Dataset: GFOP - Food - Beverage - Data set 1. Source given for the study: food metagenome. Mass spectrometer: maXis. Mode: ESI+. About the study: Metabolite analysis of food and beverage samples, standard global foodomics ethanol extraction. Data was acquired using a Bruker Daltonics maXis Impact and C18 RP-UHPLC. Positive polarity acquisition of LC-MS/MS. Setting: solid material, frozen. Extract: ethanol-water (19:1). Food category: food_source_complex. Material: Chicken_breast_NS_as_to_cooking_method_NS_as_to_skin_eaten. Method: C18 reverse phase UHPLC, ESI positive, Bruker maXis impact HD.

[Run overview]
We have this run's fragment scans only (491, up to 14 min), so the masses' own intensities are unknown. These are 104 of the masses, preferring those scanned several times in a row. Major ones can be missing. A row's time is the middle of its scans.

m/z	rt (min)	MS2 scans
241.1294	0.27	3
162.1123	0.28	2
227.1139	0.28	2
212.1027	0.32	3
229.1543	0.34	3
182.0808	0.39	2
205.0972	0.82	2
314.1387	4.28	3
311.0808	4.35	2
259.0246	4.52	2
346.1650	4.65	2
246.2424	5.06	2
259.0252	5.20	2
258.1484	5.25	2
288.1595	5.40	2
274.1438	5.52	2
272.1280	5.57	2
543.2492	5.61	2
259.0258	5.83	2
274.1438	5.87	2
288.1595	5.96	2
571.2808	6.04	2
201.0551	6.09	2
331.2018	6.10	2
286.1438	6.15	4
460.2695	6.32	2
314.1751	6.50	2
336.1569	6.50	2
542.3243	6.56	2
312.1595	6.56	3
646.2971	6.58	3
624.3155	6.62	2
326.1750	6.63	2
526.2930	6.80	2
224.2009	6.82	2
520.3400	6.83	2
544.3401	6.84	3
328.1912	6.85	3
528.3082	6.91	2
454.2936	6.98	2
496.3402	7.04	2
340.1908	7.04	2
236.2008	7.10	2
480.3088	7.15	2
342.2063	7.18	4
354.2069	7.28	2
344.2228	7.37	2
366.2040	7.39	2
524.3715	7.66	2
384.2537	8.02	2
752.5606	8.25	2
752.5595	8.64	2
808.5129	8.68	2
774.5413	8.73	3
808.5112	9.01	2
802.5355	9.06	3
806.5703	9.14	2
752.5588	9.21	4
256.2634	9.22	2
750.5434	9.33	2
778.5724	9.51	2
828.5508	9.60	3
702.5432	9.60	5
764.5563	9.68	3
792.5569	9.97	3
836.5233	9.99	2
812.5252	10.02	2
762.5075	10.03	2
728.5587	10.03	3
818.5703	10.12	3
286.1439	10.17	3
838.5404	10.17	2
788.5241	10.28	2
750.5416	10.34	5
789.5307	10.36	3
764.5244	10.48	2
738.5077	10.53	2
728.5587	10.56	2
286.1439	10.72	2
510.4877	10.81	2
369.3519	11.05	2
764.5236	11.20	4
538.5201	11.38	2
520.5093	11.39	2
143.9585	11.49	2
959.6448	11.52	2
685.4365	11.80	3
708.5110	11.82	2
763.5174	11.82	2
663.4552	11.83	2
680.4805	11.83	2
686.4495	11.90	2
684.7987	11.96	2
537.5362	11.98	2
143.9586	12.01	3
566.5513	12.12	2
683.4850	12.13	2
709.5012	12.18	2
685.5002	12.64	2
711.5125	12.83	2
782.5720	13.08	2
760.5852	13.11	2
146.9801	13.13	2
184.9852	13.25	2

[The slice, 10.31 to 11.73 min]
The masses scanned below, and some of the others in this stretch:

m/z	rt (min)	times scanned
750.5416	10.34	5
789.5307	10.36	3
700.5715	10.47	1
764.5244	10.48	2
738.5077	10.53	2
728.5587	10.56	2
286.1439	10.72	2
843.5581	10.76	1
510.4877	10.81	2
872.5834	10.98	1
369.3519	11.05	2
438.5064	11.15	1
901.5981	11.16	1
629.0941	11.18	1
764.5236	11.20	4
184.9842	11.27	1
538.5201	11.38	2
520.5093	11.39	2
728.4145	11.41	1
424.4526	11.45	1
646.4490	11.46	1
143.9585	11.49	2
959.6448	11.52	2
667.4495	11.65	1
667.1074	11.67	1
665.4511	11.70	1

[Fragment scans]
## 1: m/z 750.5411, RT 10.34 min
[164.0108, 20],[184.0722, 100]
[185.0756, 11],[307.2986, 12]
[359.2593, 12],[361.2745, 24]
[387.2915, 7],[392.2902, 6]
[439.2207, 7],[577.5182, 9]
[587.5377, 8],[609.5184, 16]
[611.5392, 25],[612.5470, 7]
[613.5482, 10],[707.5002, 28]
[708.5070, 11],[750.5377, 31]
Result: Composition C43H77NO7P+; not identified further. (p = 1.00). Class: Glycerophospholipids.
Peak formulas, by exact mass: 164.0108 C4H7NO4P+; 184.0722 C5H15NO4P+; 307.2986 C21H39O+; 361.2745 C23H37O3+; 392.2902 C20H43NO4P+; 577.5182 C37H69O4+ loss of C6H8NO3P; 587.5377 C39H71O3+ loss of C4H6NO4P; 611.5392 C41H71O3+ loss of C2H6NO4P; 707.5002 C41H72O7P+ loss of C2H5N; 708.5070 C41H73O7P+•; 750.5377 C43H77NO7P+ precursor

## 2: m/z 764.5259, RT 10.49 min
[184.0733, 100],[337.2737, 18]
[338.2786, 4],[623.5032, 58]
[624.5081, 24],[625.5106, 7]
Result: Composition C43H75NO8P+; not identified further. (p = 1.00). Class: Glycerophospholipids.
Peak formulas, by exact mass: 184.0733 C5H15NO4P+; 337.2737 C21H37O3+; 623.5032 C41H67O4+ loss of C2H8NO4P

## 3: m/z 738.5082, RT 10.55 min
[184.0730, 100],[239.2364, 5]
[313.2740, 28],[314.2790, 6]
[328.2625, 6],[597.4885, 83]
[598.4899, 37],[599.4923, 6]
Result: Composition C41H73NO8P+; not identified further. (p = 1.00). Class: Glycerophospholipids.
Peak formulas, by exact mass: 184.0730 C5H15NO4P+; 239.2364 C16H31O+; 313.2740 C19H37O3+; 328.2625 C22H34NO+; 597.4885 C39H65O4+ loss of C2H8NO4P

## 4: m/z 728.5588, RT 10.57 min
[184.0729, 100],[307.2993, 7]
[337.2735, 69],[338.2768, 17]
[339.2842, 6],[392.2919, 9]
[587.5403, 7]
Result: Composition C41H79NO7P+; not identified further. (p = 1.00).
Peak formulas, by exact mass: 184.0729 C5H15NO4P+; 307.2993 C21H39O+; 337.2735 C21H37O3+; 392.2919 C20H43NO4P+; 587.5403 C39H71O3+ loss of C2H8NO4P

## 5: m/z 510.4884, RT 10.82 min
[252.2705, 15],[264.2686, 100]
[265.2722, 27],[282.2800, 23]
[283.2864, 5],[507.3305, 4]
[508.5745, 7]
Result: Cer 18:1;O2/14:0, C32H63NO3, [M+H]+; ceramide by its class-specific fragments.
Peak formulas, by exact mass: 264.2686 C18H34N+

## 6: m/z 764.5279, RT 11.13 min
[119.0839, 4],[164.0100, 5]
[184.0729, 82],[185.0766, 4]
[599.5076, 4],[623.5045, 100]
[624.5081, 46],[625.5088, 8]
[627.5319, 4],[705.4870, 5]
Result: Composition C43H75NO8P+; not identified further. (p = 0.99). Class: Glycerophospholipids.
Peak formulas, by exact mass: 164.0100 C4H7NO4P+; 184.0729 C5H15NO4P+; 623.5045 C41H67O4+ loss of C2H8NO4P; 627.5319 C41H71O4+ loss of C2H4NO4P; 705.4870 C41H70O7P+ loss of C2H5NO

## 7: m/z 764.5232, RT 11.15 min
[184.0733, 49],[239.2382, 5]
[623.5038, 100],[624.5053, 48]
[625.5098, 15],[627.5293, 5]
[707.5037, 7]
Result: Composition C43H75NO8P+; not identified further. (p = 0.99). Class: Glycerophospholipids.
Peak formulas, by exact mass: 184.0733 C5H15NO4P+; 623.5038 C41H67O4+ loss of C2H8NO4P

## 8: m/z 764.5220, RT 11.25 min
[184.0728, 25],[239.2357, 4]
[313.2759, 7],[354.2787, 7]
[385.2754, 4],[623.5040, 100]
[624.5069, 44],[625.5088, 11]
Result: Composition C43H75NO8P+; not identified further. (p = 0.99). Class: Glycerophospholipids.
Peak formulas, by exact mass: 184.0728 C5H15NO4P+; 239.2357 C16H31O+; 354.2787 C24H36NO+; 623.5040 C41H67O4+ loss of C2H8NO4P

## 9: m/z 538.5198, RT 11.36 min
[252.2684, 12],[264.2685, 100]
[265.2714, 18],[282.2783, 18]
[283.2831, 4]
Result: Lipid: Cer 18:1;O2/16:0 (C34H67NO3, [M+H]+).
Peak formulas, by exact mass: 252.2684 C17H34N+; 264.2685 C18H34N+; 282.2783 C18H36NO+

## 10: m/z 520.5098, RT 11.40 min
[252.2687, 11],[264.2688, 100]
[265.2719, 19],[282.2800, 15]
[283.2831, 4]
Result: Comes out with scan 9, and together they fit one molecule, C34H67NO3, as [M+H]+ there and [M+H-H2O]+ here. Cer 18:1;O2/16:0, C34H67NO3, [M+H-H2O]+; ceramide by its class-specific fragments.
Peak formulas, by exact mass: 252.2687 C17H34N+; 264.2688 C18H34N+

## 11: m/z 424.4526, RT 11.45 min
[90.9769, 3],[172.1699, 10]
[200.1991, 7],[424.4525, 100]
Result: Tentatively N-octadecyldecanamide, CCCCCCCCCCCCCCCCCCNC(=O)CCCCCCCCC or a related isomer (C28H57NO, [M+H]+). (p = 0.60).
Peak formulas, by exact mass: 172.1699 C10H22NO+; 424.4525 C28H58NO+ precursor

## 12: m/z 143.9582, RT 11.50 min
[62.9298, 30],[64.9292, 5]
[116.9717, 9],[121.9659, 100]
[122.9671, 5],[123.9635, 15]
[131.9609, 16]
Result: Likely inorganic or metal-containing ion. (p = 0.80)

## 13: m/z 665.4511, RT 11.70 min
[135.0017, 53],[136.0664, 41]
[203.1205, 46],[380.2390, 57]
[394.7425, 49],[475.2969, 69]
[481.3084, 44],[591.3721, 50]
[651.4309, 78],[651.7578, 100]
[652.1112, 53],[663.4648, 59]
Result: Tentative composition C42H64O4P+. What was isolated is the M+2 isotope of that ion.

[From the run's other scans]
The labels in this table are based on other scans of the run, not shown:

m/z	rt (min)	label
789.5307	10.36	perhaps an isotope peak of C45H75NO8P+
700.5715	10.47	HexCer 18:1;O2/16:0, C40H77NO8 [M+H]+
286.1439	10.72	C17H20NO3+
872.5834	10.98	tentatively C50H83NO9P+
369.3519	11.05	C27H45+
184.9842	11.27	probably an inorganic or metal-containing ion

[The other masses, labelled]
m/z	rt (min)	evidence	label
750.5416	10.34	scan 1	C43H77NO7P+
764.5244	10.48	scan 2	C43H75NO8P+
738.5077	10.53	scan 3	C41H73NO8P+
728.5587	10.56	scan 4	C41H79NO7P+
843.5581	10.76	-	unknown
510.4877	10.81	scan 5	Cer 18:1;O2/14:0, C32H63NO3 [M+H]+
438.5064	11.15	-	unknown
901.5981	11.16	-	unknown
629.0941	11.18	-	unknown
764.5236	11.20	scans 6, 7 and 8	C43H75NO8P+
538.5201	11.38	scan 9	Cer 18:1;O2/16:0, C34H67NO3 [M+H]+
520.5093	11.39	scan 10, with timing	probably [M+H-H2O]+ of the molecule that gives 538.5201 (Cer 18:1;O2/16:0)
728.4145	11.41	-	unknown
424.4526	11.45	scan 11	tentatively N-octadecyldecanamide or an isomer, C28H57NO [M+H]+, usually a lab contaminant
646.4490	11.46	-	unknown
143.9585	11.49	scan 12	probably an inorganic or metal-containing ion
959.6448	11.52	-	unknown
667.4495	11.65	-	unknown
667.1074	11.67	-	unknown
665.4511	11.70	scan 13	perhaps an isotope peak of C42H64O4P+

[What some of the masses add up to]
- At 11.38 min, 2 masses probably come from one molecule, Cer 18:1;O2/16:0 (C34H67NO3): 538.5201 [M+H]+ and 520.5093 [M+H-H2O]+.